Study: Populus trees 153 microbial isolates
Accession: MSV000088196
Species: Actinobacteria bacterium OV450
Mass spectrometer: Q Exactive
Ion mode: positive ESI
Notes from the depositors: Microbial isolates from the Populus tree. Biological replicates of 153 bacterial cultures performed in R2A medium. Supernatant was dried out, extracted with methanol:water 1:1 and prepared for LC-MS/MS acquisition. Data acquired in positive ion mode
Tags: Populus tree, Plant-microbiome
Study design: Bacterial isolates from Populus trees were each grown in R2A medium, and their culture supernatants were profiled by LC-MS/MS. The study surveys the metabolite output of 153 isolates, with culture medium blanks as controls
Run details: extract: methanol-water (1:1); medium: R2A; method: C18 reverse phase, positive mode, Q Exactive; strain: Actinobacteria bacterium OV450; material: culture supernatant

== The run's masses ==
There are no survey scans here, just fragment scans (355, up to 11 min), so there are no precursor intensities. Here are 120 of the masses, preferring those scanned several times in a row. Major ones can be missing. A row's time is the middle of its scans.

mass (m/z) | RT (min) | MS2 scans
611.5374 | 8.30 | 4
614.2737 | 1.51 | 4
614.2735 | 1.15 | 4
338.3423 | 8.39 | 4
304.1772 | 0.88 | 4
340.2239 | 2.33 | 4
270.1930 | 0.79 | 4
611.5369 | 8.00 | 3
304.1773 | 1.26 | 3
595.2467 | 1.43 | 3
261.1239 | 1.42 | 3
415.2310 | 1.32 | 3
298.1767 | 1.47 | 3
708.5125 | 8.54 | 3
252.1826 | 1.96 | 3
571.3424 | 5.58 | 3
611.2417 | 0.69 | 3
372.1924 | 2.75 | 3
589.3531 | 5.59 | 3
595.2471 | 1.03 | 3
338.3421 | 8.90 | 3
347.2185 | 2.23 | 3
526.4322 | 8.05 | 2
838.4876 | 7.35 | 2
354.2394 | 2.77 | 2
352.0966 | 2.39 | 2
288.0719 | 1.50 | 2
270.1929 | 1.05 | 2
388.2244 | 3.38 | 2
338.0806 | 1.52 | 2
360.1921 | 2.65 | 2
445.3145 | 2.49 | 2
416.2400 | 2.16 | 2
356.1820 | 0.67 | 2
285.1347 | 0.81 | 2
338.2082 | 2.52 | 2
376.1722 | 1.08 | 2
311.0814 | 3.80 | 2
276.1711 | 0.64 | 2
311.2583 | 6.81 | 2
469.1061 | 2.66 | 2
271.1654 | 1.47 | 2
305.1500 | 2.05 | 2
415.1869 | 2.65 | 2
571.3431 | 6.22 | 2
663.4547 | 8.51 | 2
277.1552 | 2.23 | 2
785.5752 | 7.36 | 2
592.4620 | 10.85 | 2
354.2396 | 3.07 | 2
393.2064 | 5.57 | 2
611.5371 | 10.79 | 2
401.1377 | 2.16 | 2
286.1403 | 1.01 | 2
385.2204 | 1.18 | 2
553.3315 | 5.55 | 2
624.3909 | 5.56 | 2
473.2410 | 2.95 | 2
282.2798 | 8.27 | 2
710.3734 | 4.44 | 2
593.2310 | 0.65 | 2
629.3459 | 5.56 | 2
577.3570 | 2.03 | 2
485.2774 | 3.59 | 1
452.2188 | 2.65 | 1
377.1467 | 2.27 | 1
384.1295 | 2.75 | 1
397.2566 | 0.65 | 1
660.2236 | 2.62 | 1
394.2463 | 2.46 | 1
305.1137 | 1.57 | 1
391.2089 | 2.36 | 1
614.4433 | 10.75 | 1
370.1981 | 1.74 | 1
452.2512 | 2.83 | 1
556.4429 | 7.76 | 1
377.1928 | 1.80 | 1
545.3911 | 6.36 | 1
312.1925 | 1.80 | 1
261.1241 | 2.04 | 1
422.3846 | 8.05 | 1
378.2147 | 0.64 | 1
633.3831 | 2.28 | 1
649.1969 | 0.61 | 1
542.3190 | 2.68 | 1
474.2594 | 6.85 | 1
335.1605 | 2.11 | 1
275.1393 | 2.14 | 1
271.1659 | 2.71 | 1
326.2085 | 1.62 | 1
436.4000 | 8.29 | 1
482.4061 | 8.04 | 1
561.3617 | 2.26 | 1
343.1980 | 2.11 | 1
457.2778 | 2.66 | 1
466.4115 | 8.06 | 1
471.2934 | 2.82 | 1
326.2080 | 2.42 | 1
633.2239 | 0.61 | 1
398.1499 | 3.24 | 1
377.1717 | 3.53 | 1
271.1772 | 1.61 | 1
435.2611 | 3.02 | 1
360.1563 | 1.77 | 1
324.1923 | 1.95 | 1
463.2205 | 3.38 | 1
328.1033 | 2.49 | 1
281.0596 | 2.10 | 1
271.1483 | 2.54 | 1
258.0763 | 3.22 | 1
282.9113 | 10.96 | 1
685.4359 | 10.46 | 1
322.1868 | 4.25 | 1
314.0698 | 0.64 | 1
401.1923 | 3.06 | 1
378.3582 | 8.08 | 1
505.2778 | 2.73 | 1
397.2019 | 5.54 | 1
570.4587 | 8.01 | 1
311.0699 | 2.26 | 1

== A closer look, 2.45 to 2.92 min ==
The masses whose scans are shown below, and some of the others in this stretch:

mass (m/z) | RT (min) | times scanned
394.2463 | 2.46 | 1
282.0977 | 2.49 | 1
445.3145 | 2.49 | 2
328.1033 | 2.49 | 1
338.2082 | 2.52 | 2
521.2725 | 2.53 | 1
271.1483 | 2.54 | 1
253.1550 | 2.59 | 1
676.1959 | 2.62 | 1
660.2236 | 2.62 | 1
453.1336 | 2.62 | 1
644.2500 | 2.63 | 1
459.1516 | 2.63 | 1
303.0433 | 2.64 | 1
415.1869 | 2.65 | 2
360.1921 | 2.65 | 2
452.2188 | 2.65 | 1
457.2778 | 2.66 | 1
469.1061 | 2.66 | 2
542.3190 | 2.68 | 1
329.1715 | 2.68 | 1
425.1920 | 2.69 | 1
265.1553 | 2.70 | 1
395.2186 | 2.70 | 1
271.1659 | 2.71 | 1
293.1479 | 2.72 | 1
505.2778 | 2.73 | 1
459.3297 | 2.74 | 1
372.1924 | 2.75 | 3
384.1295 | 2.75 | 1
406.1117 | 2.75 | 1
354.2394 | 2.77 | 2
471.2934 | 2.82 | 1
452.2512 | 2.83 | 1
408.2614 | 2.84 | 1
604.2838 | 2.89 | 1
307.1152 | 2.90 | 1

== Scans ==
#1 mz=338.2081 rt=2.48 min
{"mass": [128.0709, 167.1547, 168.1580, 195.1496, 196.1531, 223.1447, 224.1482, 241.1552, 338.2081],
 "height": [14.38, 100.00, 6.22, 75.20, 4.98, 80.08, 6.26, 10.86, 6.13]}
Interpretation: Ion C17H28N3O4+, likely [M+H]+ of C17H27N3O4; structure open. (p = 0.89).
Peak assignments:
128.0709 = C6H10NO2+
167.1547 = C10H19N2+ (loss of C7H9NO4)
195.1496 = C11H19N2O+ (loss of C6H9NO3)
223.1447 = C12H19N2O2+ (loss of C5H9NO2)
241.1552 = C12H21N2O3+ (loss of C5H7NO)
338.2081 = C17H28N3O4+ precursor

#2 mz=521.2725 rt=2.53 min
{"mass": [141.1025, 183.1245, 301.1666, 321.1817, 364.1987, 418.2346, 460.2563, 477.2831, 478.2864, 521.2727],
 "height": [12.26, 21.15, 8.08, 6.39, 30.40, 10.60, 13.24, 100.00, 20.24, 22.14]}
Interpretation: Ion formula probably C24H37N6O7+. (p = 0.60).
Peak assignments:
141.1025 = C7H13N2O+
183.1245 = C8H15N4O+
301.1666 = C16H21N4O2+
321.1817 = C17H25N2O4+
364.1987 = C17H26N5O4+ (loss of C7H11NO3)
418.2346 = C22H32N3O5+ (loss of C2H5N3O2)
460.2563 = C23H34N5O5+ (loss of CH3NO2)
477.2831 = C23H37N6O5+ (loss of CO2)
521.2727 = C24H37N6O7+ precursor

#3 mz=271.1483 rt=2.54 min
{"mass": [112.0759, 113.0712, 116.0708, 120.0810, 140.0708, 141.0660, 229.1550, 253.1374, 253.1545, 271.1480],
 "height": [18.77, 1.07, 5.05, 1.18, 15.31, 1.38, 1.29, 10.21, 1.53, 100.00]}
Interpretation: Precursor loses H2O to 253.1374. Formula candidates: C13H23N2O2S+, score 0.53. The first would be C13H22N2O2S as [M+H]+. If C13H23N2O2S+: assigned ions: 253.1374 C13H21N2OS+, 141.0660 C6H9N2O2+, 140.0708 C7H10NO2+, 120.0810 C8H10N+, 116.0708 C5H10NO2+, 113.0712 C5H9N2O+, 112.0759 C6H10NO+. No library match.

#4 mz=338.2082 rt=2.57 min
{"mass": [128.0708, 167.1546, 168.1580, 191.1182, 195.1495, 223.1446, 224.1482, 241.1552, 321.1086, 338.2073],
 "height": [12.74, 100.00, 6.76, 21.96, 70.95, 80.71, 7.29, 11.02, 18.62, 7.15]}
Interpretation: Ion C17H28N3O4+, likely [M+H]+ of C17H27N3O4; structure open. (p = 0.87).
Peak assignments:
128.0708 = C6H10NO2+
167.1546 = C10H19N2+ (loss of C7H9NO4)
191.1182 = C11H15N2O+ (loss of C6H13NO3)
195.1495 = C11H19N2O+ (loss of C6H9NO3)
223.1446 = C12H19N2O2+ (loss of C5H9NO2)
241.1552 = C12H21N2O3+ (loss of C5H7NO)
338.2073 = C17H28N3O4+ precursor

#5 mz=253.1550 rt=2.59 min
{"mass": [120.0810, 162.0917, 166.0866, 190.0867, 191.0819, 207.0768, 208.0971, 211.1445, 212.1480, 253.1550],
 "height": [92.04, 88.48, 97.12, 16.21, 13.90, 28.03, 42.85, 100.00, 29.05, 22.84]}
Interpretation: Ion C13H21N2O3+, likely [M+NH4]+ of C13H17NO3; structure open. (p = 0.77).
Structure candidates for C13H17NO3 [M+NH4]+, most likely first:
0.05 Phe-C4:0, CCCC(=O)NC(Cc1ccccc1)C(=O)O
0.05 ethyl 2-acetamido-3-phenylpropanoate, CCOC(=O)C(Cc1ccccc1)NC(C)=O
0.90 none of these
Peak assignments:
120.0810 = C8H10N+ (loss of C5H11NO3)
162.0917 = C10H12NO+ (loss of C3H9NO2)
166.0866 = C9H12NO2+ (loss of C4H9NO)
190.0867 = C11H12NO2+
191.0819 = C10H11N2O2+
208.0971 = C11H14NO3+ (loss of C2H7N)
211.1445 = C11H19N2O2+ (loss of C2H2O)
253.1550 = C13H21N2O3+ precursor

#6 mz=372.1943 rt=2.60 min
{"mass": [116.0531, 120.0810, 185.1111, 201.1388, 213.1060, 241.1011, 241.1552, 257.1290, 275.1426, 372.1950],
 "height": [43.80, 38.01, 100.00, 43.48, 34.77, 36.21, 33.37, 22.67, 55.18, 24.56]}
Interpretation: Ion formula probably C17H30N3O4S+. This scan alone may not settle the call. (p = 0.73).
Peak assignments:
116.0531 = C5H10NS+
120.0810 = C8H10N+
185.1111 = C9H17N2S+ (loss of C8H13NO4)
201.1388 = C13H17N2+
213.1060 = C10H17N2OS+ (loss of C7H13NO3)
241.1011 = C11H17N2O2S+ (loss of C6H13NO2)
241.1552 = C12H21N2O3+ (loss of C5H9NOS)
257.1290 = C15H17N2O2+
275.1426 = C12H23N2O3S+ (loss of C5H7NO)
372.1950 = C17H30N3O4S+ precursor

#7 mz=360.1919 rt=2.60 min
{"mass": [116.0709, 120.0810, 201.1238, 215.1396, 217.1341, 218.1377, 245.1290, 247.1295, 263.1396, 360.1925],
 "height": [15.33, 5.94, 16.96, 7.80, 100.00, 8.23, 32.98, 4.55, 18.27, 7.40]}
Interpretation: Likely Pro-Phe-Pro, O=C(NC(Cc1ccccc1)C(=O)N1CCCC1C(=O)O)C1CCCN1 or a close isomer (C19H25N3O4, [M+H]+). (p = 0.72). Likely class: Polypeptides.
Peak assignments:
116.0709 = C5H10NO2+
120.0810 = C8H10N+
201.1238 = C9H17N2O3+ (loss of C10H9NO)
215.1396 = C10H19N2O3+ (loss of C9H7NO)
217.1341 = C13H17N2O+ (loss of C6H9NO3)
245.1290 = C14H17N2O2+ (loss of C5H9NO2)
263.1396 = C14H19N2O3+ (loss of C5H7NO)
360.1925 = C19H26N3O4+ precursor

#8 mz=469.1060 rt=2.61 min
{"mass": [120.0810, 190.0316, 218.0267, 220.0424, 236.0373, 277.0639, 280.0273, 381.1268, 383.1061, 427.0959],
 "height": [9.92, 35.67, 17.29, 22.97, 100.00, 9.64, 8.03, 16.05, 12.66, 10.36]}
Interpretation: Precursor loses C2H2O to 427.0959, C3H2O3 to 383.1061. Small ions: 120.0810 C8H10N+. Formula candidates: C23H21N2O7S+, score 0.37; C15H25N4O9S2+, score 0.12; C17H22N2NaO12+, score 0.08. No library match.

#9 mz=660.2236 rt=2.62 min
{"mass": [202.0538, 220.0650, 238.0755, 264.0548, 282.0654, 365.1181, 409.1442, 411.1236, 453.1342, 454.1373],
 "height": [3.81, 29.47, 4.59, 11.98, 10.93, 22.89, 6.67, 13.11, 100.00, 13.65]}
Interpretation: No formula scored well. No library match.

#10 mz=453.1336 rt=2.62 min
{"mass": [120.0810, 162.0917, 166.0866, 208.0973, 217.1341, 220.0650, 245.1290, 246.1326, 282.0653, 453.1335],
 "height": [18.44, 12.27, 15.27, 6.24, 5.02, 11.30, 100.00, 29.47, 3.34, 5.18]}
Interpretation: Small ions: 166.0866 C9H12NO2+, 120.0810 C8H10N+. Possible markers: 120.0810 (phenylalanine immonium). No formula scored well. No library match.

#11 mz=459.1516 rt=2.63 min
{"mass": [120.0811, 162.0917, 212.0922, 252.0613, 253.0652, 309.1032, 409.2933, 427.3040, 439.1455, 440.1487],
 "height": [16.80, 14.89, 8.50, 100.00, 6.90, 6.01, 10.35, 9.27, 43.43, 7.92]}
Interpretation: Precursor loses HF to 439.1455. Small ions: 120.0811 C8H10N+. Possible markers: 120.0811 (phenylalanine immonium). No formula scored well. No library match.

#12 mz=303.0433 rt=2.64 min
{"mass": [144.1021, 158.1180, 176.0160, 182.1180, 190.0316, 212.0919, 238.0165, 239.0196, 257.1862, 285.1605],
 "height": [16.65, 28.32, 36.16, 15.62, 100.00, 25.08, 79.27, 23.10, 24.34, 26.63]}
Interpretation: Formula candidates: C14H11N2O4S+, score 0.26. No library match.

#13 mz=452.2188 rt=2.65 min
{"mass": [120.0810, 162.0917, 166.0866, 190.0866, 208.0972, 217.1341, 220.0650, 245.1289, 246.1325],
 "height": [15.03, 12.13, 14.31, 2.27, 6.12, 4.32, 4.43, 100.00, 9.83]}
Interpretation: Ion formula probably C25H30N3O5+. (p = 0.69).
Peak assignments:
120.0810 = C8H10N+
162.0917 = C10H12NO+
166.0866 = C9H12NO2+
208.0972 = C11H14NO3+
217.1341 = C13H17N2O+
245.1289 = C14H17N2O2+

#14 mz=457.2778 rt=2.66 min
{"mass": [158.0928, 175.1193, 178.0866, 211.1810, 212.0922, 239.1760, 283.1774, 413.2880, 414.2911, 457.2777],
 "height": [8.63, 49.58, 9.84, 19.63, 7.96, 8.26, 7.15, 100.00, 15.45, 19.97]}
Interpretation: Precursor loses CO2 to 413.2880. Small ions: 158.0928 C6H12N3O2+. No formula scored well. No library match.

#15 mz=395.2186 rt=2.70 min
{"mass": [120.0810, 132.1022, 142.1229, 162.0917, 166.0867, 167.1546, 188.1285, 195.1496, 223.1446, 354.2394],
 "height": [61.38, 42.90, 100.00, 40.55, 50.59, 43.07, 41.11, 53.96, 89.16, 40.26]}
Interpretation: Ion formula probably C20H31N2O6+. (p = 0.65).
Peak assignments:
120.0810 = C8H10N+
132.1022 = C6H14NO2+
142.1229 = C8H16NO+
162.0917 = C10H12NO+
166.0867 = C9H12NO2+
167.1546 = C10H19N2+
188.1285 = C9H18NO3+
195.1496 = C11H19N2O+
223.1446 = C12H19N2O2+ (loss of C8H12O4)

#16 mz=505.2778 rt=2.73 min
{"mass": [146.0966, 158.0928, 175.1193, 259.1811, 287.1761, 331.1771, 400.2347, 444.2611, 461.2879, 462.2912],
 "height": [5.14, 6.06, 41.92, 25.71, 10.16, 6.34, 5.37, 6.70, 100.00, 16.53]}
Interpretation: Ion C24H37N6O6+, likely [M+H]+ of C24H36N6O6; structure open. (p = 0.88).
Peak assignments:
146.0966 = C10H12N+
158.0928 = C6H12N3O2+
175.1193 = C6H15N4O2+
259.1811 = C16H23N2O+
287.1761 = C17H23N2O2+
331.1771 = C17H23N4O3+ (loss of C7H14N2O3)
400.2347 = C21H30N5O3+ (loss of C3H7NO3)
444.2611 = C23H34N5O4+ (loss of CH3NO2)
461.2879 = C23H37N6O4+ (loss of CO2)

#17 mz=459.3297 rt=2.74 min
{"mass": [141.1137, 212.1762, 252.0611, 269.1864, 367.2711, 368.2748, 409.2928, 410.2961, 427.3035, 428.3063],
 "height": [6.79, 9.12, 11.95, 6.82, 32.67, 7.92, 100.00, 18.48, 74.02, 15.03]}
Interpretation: Precursor loses CH4O to 427.3035. Small ions: 141.1137 C6H13N4+. No formula scored well. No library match.

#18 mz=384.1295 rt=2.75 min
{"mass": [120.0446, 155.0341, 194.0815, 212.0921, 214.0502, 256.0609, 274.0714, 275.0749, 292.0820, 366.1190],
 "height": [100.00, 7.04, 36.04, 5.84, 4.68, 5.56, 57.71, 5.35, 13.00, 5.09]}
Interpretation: Ion formula probably C17H22NO9+. (p = 0.51).
Peak assignments:
120.0446 = C7H6NO+
155.0341 = C7H7O4+
194.0815 = C10H12NO3+ (loss of C7H10O6)
212.0921 = C10H14NO4+ (loss of C7H8O5)
256.0609 = C14H10NO4+
274.0714 = C14H12NO5+
292.0820 = C14H14NO6+ (loss of C3H8O3)
366.1190 = C17H20NO8+ (loss of H2O)

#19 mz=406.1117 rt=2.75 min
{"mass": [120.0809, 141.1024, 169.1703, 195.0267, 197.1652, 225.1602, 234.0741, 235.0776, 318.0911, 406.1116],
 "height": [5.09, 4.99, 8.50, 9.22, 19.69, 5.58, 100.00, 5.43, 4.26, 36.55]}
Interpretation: Ion formula probably C17H21NNaO9+. This ion alone may not settle the call. (p = 0.53).
Peak assignments:
120.0809 = C8H10N+
195.0267 = C7H8NaO5+
234.0741 = C10H13NNaO4+ (loss of C7H8O5)
406.1116 = C17H21NNaO9+ precursor

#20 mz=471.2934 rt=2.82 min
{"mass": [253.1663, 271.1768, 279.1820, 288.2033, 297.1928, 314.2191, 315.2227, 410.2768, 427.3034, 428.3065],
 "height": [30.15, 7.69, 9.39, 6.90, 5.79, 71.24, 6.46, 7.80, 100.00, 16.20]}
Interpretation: Precursor loses CO2 to 427.3034. No formula scored well. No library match.

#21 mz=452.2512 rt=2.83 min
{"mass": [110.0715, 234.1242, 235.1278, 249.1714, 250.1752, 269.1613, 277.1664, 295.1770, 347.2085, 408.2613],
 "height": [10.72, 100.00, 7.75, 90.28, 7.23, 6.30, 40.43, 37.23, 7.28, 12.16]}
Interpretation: Ion formula probably C21H34N5O6+. (p = 0.60).
Peak assignments:
110.0715 = C5H8N3+
234.1242 = C12H16N3O2+
249.1714 = C13H21N4O+
269.1613 = C12H21N4O3+ (loss of C9H13NO3)
277.1664 = C14H21N4O2+ (loss of C7H13NO4)
295.1770 = C14H23N4O3+ (loss of C7H11NO3)
347.2085 = C18H27N4O3+ (loss of C3H7NO3)
408.2613 = C20H34N5O4+ (loss of CO2)

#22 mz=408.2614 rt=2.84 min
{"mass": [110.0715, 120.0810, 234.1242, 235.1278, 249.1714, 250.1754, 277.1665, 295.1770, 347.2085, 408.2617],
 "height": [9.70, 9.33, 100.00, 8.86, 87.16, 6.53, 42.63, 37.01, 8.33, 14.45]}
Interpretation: Ion C20H34N5O4+, likely [M+H]+ of C20H33N5O4; structure open. (p = 0.85).
Peak assignments:
110.0715 = C5H8N3+
120.0810 = C8H10N+
234.1242 = C12H16N3O2+ (loss of C8H18N2O2)
249.1714 = C13H21N4O+ (loss of C7H13NO3)
277.1665 = C14H21N4O2+ (loss of C6H13NO2)
295.1770 = C14H23N4O3+ (loss of C6H11NO)
347.2085 = C18H27N4O3+ (loss of C2H7NO)
408.2617 = C20H34N5O4+ precursor

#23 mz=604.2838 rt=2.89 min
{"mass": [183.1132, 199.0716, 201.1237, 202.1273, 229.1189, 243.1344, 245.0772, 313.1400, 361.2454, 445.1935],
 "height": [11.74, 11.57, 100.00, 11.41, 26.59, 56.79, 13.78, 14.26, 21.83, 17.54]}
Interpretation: Ion C25H42N5O12+, likely [M+H]+ of C25H41N5O12; structure open. This scan alone may not settle the call. (p = 0.87).
Peak assignments:
183.1132 = C9H15N2O2+
199.0716 = C8H11N2O4+
201.1237 = C9H17N2O3+
229.1189 = C10H17N2O4+
243.1344 = C11H19N2O4+
245.0772 = C9H13N2O6+
313.1400 = C14H21N2O6+
361.2454 = C16H33N4O5+
445.1935 = C18H29N4O9+ (loss of C7H13NO3)

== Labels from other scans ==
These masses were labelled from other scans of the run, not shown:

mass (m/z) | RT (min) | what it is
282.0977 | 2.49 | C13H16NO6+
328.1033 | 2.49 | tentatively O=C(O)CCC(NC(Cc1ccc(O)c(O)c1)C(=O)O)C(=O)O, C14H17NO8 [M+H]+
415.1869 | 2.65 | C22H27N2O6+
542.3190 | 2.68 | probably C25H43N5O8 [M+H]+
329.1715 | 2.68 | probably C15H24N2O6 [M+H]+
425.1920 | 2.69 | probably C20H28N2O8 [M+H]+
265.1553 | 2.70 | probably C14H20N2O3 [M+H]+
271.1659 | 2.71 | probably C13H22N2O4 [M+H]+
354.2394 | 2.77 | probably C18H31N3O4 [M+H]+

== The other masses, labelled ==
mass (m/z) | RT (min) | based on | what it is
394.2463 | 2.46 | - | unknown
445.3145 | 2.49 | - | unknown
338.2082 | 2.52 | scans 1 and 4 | probably C17H27N3O4 [M+H]+
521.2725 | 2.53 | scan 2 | tentatively C24H37N6O7+
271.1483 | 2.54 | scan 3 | unknown
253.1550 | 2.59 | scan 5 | probably C13H17NO3 [M+NH4]+
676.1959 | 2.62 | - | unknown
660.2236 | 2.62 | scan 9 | unknown
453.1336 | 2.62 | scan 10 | unknown
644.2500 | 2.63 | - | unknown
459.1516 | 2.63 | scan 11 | unknown
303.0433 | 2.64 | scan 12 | unknown
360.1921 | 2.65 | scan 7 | likely Pro-Phe-Pro or an isomer, C19H25N3O4 [M+H]+
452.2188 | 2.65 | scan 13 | tentatively C25H30N3O5+
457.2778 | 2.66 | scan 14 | unknown
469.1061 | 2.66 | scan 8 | unknown
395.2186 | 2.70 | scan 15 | tentatively C20H31N2O6+
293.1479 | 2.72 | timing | probably [M+Na]+ of the molecule that gives 271.1659 (C13H22N2O4)
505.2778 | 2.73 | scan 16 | probably C24H36N6O6 [M+H]+
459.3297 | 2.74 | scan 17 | unknown
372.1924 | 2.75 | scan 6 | tentatively C17H30N3O4S+
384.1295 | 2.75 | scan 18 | tentatively C17H22NO9+
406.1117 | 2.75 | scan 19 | tentatively C17H21NNaO9+
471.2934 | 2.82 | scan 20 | unknown
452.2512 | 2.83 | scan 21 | tentatively C21H34N5O6+
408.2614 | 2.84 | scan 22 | probably C20H33N5O4 [M+H]+
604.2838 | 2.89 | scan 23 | probably C25H41N5O12 [M+H]+
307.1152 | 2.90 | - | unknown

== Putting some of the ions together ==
- At 2.71 min, 2 masses probably come from one molecule, C13H22N2O4: 271.1659 [M+H]+ and 293.1479 [M+Na]+.